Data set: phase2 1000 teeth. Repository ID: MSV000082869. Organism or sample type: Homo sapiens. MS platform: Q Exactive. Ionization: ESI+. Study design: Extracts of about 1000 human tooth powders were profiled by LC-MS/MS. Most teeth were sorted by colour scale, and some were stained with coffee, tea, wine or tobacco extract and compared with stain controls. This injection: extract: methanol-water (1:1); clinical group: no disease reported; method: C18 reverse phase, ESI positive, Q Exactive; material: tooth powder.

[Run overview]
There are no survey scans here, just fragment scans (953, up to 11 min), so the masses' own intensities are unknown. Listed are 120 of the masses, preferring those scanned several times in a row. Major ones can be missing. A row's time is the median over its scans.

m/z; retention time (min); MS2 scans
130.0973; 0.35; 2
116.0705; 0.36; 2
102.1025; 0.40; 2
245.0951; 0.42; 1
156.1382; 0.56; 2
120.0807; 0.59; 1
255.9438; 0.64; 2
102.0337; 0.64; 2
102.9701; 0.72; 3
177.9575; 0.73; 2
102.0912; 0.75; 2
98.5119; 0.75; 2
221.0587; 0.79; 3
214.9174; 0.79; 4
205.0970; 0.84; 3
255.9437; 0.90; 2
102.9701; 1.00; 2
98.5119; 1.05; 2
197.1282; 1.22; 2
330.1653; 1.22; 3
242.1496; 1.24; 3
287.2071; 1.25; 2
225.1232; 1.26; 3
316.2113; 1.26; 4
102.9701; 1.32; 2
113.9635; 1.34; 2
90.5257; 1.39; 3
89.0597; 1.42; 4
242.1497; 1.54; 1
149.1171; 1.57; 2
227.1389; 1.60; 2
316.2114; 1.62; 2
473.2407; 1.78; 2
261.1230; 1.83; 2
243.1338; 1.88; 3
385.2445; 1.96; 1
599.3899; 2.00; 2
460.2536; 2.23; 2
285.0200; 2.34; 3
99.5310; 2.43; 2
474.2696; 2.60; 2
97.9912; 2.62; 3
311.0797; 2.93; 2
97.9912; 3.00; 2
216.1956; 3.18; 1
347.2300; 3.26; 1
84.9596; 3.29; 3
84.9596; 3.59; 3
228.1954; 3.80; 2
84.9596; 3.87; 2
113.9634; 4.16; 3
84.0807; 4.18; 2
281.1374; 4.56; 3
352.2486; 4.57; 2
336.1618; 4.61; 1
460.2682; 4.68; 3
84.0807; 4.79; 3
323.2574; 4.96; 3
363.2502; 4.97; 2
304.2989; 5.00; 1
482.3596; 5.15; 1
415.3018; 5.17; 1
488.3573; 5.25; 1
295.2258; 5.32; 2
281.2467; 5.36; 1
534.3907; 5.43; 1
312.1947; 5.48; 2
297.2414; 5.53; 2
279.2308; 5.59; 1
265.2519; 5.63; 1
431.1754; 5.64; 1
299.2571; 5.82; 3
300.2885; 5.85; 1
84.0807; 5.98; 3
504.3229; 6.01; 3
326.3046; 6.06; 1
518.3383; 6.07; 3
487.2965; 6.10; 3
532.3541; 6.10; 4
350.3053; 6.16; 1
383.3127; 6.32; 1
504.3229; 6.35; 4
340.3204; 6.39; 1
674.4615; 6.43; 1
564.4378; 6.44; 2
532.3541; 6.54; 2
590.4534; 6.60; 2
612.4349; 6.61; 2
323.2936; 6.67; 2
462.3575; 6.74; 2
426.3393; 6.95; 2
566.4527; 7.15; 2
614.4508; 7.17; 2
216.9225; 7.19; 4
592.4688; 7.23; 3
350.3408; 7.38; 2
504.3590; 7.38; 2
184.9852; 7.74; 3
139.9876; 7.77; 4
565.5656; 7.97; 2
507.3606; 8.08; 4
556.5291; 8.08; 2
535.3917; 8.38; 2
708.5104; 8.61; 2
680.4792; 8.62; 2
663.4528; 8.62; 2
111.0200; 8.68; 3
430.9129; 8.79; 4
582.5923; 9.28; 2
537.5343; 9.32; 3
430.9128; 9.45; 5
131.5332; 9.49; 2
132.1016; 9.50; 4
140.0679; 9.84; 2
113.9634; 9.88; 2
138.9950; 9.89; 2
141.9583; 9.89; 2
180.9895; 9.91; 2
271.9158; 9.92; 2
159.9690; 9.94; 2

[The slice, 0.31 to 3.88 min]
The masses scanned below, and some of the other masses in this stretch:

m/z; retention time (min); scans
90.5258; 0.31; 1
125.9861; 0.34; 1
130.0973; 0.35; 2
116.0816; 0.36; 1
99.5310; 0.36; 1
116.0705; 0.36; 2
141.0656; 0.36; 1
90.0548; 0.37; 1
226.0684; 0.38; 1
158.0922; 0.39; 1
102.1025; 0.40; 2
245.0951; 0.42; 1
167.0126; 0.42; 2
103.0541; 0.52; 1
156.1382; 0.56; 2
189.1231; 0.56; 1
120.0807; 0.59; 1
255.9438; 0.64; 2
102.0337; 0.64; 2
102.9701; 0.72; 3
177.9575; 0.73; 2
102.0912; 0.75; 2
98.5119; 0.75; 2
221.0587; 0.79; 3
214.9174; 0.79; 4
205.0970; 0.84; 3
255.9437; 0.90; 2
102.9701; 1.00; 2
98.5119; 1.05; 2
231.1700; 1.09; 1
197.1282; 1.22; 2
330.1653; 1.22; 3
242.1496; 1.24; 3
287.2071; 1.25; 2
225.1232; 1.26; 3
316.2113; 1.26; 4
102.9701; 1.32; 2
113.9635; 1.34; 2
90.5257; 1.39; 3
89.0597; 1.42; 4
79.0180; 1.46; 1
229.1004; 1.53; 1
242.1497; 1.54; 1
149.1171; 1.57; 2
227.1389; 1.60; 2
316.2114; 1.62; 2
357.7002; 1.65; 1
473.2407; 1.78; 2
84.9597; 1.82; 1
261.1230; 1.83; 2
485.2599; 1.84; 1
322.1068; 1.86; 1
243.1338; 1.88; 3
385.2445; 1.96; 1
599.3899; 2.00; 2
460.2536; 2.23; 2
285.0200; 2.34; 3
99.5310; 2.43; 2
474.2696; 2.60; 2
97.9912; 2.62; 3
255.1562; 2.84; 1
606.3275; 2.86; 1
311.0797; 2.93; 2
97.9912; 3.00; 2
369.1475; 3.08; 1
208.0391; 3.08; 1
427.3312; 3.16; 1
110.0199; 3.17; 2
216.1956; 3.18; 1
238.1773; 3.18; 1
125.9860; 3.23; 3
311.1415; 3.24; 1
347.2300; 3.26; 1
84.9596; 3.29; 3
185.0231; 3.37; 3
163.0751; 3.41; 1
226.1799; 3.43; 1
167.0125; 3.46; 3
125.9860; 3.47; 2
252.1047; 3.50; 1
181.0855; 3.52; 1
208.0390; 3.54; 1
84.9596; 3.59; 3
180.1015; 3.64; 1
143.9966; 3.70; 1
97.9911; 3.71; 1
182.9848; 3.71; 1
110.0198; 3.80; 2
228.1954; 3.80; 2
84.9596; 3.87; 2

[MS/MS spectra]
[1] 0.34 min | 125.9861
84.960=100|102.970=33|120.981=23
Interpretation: Reads as calcium adduct ion (CaC3H4NO2+). Confidence 0.65.

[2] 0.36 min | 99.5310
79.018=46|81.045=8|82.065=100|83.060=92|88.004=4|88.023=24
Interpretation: Formula: undetermined. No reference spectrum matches.

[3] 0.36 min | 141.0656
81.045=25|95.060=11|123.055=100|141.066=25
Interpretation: [M+H]+ of C6H8N2O2; best candidate, uncertain: imidazole propionate, O=C(O)CCc1c[nH]cn1. Confidence 0.53. Class: Azoles.
Assigned peaks:
m/z 141.066 C6H9N2O2+ precursor
m/z 123.055 C6H7N2O+ (H2O lost)
m/z 95.060 C5H7N2+ (CH2O2 lost)
m/z 81.045 C4H5N2+ (C2H4O2 lost)
Structure candidates for C6H8N2O2 [M+H]+, most likely first:
53% imidazole propionate, O=C(O)CCc1c[nH]cn1
5% 2-(1,2-dihydropyrazin-2-yl)acetic acid, O=C(O)CC1C=NC=CN1
42% other

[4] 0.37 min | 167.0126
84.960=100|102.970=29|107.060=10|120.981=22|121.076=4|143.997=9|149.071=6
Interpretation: Likely inorganic or metal-containing ion. Confidence 0.80.

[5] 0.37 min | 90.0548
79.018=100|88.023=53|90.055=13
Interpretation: Tentative composition C3H8NO2+. Some main peaks are unassigned, so the spectrum may be mixed.

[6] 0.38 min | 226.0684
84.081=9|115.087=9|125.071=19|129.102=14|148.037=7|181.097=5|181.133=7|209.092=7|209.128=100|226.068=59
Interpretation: Tentative composition C8H13NNaO5+. Another ion of the same compound would help confirm this.

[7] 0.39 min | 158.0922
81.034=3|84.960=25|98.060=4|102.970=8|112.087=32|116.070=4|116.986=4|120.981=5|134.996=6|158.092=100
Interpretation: Comes out with scan 3, and the two masses fit one molecule, C6H8N2O2, as [M+H]+ there and [M+NH4]+ here. The ion is then C6H12N3O2+.

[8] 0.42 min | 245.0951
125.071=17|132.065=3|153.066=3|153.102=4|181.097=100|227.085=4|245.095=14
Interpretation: [M+H]+ of C10H16N2O3S; a weak lead is Cyclo(L-Pro-OMet), C[S+]([O-])CCC1NC(=O)C2CCCN2C1=O or something close to it. Confidence 0.62. Class: Carboxylic acids and derivatives.
Assigned peaks:
m/z 245.095 C10H17N2O3S+ precursor
m/z 227.085 C10H15N2O2S+ (H2O lost)
m/z 181.097 C9H13N2O2+ (CH4OS lost)
m/z 125.071 C6H9N2O+

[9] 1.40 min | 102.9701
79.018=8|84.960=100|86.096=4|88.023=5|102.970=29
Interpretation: Losses from the precursor: H2O to 84.960. Formula: undetermined. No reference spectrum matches.

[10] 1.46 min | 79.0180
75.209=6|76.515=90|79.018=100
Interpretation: Tentative composition C5H3O+. May be an in-source fragment.

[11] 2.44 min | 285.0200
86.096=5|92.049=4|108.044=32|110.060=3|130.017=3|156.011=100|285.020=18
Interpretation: Sulfachloropyridazine, C10H9ClN4O2S, [M+H]+, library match (level 2). SMILES Nc1ccc(S(=O)(=O)Nc2ccc(Cl)nn2)cc1. Class: Benzenoids / Benzene and substituted derivatives.
Assigned peaks:
m/z 285.020 C10H10ClN4O2S+ precursor
m/z 156.011 C6H6NO2S+ from *S(=O)(=O)c1ccc(N)cc1
m/z 130.017 C4H5ClN3+ from *Nc1ccc(Cl)nn1
m/z 110.060 C6H8NO+
m/z 108.044 C6H6NO+
m/z 92.049 C6H6N+ from *c1ccc(N)cc1

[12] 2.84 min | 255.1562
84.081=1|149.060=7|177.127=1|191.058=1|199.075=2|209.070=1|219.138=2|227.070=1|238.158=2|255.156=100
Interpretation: Low-mass fragments fit 84.081 C5H10N+. Possible markers: 84.081 (lysine or pipecolate immonium). Formula: undetermined. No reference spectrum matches.

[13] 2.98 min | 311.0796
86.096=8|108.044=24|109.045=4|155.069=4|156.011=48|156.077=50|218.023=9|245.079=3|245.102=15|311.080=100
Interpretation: [M+H]+, C12H14N4O4S, COc1cc(NS(=O)(=O)c2ccc(N)cc2)nc(OC)n1, Sulfadimethoxine [level 2] Could also be Sulfadoxine (COc1ncnc(NS(=O)(=O)c2ccc(N)cc2)c1OC). Belongs to Benzenoids / Benzene and substituted derivatives.
Assigned peaks:
m/z 311.080 C12H15N4O4S+ precursor
m/z 245.102 C12H13N4O2+ (H2O2S lost)
m/z 218.023 C6H8N3O4S+ (C6H7N lost)
m/z 156.077 C6H10N3O2+
m/z 156.011 C6H6NO2S+
m/z 108.044 C6H6NO+

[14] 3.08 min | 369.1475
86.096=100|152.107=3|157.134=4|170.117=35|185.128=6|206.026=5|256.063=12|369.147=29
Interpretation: Low-mass fragments fit 86.096 C5H12N+. Possible markers: 86.096 (leucine or isoleucine immonium). Tentative formulas, best first: C17H25N2O5S+, score 0.46. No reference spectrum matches.

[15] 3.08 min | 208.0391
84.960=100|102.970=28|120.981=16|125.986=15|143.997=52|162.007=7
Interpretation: Reads as calcium adduct ion (CaC7H10N3O2+). Confidence 0.80.

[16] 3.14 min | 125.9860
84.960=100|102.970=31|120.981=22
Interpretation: Reads as calcium adduct ion (CaC3H4NO2+). Confidence 0.65.

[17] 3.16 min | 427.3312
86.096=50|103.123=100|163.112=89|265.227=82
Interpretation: Ion C27H43N2O2+, likely [M+H]+ of C27H42N2O2; structure open. Confidence 0.78. Class: Benzene and substituted derivatives.
Assigned peaks:
m/z 265.227 C16H29N2O+
m/z 163.112 C11H15O+
m/z 103.123 C5H15N2+
m/z 86.096 C5H12N+

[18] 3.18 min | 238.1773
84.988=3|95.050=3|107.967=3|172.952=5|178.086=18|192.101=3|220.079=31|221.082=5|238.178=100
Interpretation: The ion is C12H25NNaO2+. Another ion of the same compound would help confirm this.

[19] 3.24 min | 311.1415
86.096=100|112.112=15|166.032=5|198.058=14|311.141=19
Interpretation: Tentative formulas, best first: C15H23N2O3S+, score 0.84. The first would be C15H22N2O3S as [M+H]+. Under C15H23N2O3S+: peaks explained: 198.058 C9H12NO2S+, 166.032 C8H8NOS+, 112.112 C7H14N+, 86.096 C5H12N+. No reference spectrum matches.

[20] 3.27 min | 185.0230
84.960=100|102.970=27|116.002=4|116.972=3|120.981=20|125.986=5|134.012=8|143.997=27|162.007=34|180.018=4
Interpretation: Reads as calcium adduct ion (CaC5H9N2O3+). Confidence 0.93.

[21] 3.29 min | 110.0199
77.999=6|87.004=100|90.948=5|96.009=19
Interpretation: Likely inorganic or metal-containing ion. Confidence 0.92.

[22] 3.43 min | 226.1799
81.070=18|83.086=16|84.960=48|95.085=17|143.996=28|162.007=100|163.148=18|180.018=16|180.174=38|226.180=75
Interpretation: Tentative composition C13H24NO2+.

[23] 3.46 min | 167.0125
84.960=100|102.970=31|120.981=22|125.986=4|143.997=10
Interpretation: Likely inorganic or metal-containing ion. Confidence 0.80.

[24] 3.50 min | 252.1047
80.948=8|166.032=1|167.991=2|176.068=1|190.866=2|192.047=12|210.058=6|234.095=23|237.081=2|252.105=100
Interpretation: Ion C13H18NO2S+, likely [M+H]+ of C13H17NO2S; structure open. Confidence 0.93.
Assigned peaks:
m/z 252.105 C13H18NO2S+ precursor
m/z 234.095 C13H16NOS+ (H2O lost)
m/z 210.058 C10H12NO2S+ (C3H6 lost)
m/z 192.047 C10H10NOS+ (C3H8O lost)
m/z 166.032 C8H8NOS+ (C5H10O lost)

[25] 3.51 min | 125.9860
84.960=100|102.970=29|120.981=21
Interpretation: Reads as calcium adduct ion (CaC3H4NO2+). Confidence 0.65.

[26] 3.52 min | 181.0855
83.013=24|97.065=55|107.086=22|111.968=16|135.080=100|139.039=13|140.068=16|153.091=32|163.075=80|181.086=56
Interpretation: The ion is C10H13O3+. Confidence 0.99.
Assigned peaks:
m/z 181.086 C10H13O3+ precursor
m/z 163.075 C10H11O2+ (H2O lost)
m/z 153.091 C9H13O2+ (CO lost)
m/z 139.039 C7H7O3+ (C3H6 lost)
m/z 135.080 C9H11O+ (CH2O2 lost)
m/z 107.086 C8H11+ (C2H2O3 lost)
m/z 97.065 C6H9O+ (C4H4O2 lost)
m/z 83.013 C4H3O2+ (C6H10O lost)

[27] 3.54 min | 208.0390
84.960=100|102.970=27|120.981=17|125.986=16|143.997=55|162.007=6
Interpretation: Reads as calcium adduct ion (CaC7H10N3O2+). Confidence 0.80.

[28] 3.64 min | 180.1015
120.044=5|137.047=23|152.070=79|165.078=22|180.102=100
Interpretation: [M+H]+ of C10H13NO2; best candidate, uncertain: ethyl 4-(methylamino)benzoate, CCOC(=O)c1ccc(NC)cc1. Confidence 0.54.
Assigned peaks:
m/z 180.102 C10H14NO2+ precursor
m/z 165.078 C9H11NO2+•
m/z 152.070 C8H10NO2+ (C2H4 lost)
m/z 137.047 C7H7NO2+•
m/z 120.044 C7H6NO+ (C3H8O lost)
Structure candidates for C10H13NO2 [M+H]+, most likely first:
54% ethyl 4-(methylamino)benzoate, CCOC(=O)c1ccc(NC)cc1
46% other

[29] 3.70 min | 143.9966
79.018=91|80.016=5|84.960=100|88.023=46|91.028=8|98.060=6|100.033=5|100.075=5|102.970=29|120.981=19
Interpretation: Reads as calcium adduct ion (CaC3H6NO3+). Confidence 0.58.

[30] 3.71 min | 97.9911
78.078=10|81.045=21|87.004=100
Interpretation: Reads as magnesium adduct ion (MgC2H4NS+). This scan alone may not settle the call. Confidence 0.89.

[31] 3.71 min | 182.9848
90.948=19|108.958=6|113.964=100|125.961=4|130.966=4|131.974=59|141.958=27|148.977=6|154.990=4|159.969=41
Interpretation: Likely inorganic or metal-containing ion. Confidence 0.80.

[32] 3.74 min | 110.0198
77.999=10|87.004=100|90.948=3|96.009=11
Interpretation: Likely inorganic or metal-containing ion. Confidence 0.92.

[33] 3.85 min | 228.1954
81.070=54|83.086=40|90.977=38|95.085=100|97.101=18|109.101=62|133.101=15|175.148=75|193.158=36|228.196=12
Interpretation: The ion is C13H26NO2+. Confidence 1.00. Class: Fatty Acyls.
Assigned peaks:
m/z 228.196 C13H26NO2+ precursor
m/z 193.158 C13H21O+ (H2O + NH3 lost)
m/z 175.148 C13H19+ (2 H2O + NH3 lost)
m/z 133.101 C10H13+
m/z 109.101 C8H13+
m/z 97.101 C7H13+
m/z 95.085 C7H11+
m/z 83.086 C6H11+
m/z 81.070 C6H9+

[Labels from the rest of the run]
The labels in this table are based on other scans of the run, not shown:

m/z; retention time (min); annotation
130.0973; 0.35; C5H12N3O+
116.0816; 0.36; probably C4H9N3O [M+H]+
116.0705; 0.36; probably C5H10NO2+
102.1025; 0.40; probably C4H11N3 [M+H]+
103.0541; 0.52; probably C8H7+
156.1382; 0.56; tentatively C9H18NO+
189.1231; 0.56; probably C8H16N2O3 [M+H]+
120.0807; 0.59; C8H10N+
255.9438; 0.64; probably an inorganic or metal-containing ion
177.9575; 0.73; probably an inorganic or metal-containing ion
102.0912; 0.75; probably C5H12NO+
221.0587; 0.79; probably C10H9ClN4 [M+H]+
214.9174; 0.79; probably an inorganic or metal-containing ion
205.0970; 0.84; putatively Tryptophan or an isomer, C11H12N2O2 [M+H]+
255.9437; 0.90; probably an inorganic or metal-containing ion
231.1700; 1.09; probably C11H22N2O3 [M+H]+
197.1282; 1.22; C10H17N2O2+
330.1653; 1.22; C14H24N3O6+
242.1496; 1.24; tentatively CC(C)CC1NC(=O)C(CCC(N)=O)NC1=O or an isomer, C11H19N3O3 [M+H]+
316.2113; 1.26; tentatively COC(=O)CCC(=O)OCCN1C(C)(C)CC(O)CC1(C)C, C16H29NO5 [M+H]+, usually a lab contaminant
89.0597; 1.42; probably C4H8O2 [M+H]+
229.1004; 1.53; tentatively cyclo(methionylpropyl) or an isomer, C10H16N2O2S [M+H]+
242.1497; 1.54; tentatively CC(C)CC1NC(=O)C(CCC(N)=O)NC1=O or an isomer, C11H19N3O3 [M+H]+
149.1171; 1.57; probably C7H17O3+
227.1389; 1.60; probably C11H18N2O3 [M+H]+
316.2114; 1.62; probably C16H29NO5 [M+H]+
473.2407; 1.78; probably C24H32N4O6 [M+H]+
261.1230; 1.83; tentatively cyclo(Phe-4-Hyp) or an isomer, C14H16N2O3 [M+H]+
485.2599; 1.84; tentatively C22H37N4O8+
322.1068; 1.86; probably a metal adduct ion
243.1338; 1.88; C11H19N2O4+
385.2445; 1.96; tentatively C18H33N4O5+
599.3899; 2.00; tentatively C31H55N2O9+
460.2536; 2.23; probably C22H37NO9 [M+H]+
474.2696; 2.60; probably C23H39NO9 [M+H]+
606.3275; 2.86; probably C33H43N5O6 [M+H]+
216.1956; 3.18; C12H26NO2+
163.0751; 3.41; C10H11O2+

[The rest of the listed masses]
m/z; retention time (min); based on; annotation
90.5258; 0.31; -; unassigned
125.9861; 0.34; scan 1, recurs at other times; probably a calcium adduct ion (perhaps background, or a peak's tail)
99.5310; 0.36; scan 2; unassigned
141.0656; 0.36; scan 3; tentatively imidazole propionate, C6H8N2O2 [M+H]+
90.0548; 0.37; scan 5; tentatively C3H8NO2+ (the spectrum may be mixed)
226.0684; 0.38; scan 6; tentatively C8H13NNaO5+
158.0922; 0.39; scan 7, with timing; probably [M+NH4]+ of the molecule that gives 141.0656 (tentatively imidazole propionate)
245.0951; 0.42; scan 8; tentatively Cyclo(L-Pro-OMet) or an isomer, C10H16N2O3S [M+H]+
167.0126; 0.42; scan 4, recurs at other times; probably an inorganic or metal-containing ion (perhaps background, or a peak's tail)
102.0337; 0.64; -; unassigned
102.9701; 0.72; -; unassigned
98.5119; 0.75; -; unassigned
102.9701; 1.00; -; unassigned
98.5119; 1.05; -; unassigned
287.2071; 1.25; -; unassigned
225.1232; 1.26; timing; probably [M+H-NH3]+ of the molecule that gives 242.1496 (tentatively CC(C)CC1NC(=O)C(CCC(N)=O)NC1=O or an isomer)
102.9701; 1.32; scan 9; unassigned
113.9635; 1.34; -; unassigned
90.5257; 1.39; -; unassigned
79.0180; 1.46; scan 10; tentatively C5H3O+
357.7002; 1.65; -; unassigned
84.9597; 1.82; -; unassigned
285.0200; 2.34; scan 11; putatively Sulfachloropyridazine, C10H9ClN4O2S [M+H]+, often an added standard
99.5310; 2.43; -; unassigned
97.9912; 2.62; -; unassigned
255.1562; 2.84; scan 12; unassigned
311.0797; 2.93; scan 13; putatively Sulfadimethoxine or an isomer, C12H14N4O4S [M+H]+, often an added standard
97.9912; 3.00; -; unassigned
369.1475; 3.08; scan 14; unassigned
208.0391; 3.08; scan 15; probably a calcium adduct ion
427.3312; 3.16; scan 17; probably C27H42N2O2 [M+H]+
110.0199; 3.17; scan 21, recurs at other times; probably an inorganic or metal-containing ion (perhaps background, or a peak's tail)
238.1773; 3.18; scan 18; probably C12H25NNaO2+
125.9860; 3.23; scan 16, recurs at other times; probably a calcium adduct ion (perhaps background, or a peak's tail)
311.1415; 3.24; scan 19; unassigned
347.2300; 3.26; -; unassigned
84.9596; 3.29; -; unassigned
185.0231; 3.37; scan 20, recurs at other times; probably a calcium adduct ion (perhaps background, or a peak's tail)
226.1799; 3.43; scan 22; tentatively C13H24NO2+
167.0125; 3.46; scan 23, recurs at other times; probably an inorganic or metal-containing ion (perhaps background, or a peak's tail)
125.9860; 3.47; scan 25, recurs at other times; probably a calcium adduct ion (perhaps background, or a peak's tail)
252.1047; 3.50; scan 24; probably C13H17NO2S [M+H]+
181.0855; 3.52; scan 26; C10H13O3+
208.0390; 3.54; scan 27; probably a calcium adduct ion
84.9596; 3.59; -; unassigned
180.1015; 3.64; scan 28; tentatively ethyl 4-(methylamino)benzoate, C10H13NO2 [M+H]+
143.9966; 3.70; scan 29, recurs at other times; probably a calcium adduct ion (perhaps background, or a peak's tail)
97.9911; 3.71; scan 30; probably a magnesium adduct ion
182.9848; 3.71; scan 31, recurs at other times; probably an inorganic or metal-containing ion (perhaps background, or a peak's tail)
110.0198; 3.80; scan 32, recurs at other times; probably an inorganic or metal-containing ion (perhaps background, or a peak's tail)
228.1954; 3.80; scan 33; C13H26NO2+
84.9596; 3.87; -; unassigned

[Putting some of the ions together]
- At 0.36 min, 2 masses probably come from one molecule, tentatively imidazole propionate (C6H8N2O2): 141.0656 [M+H]+ and 158.0922 [M+NH4]+.
- At 1.24 min, 2 masses probably come from one molecule, tentatively CC(C)CC1NC(=O)C(CCC(N)=O)NC1=O or an isomer (C11H19N3O3): 242.1496 [M+H]+ and 225.1232 [M+H-NH3]+.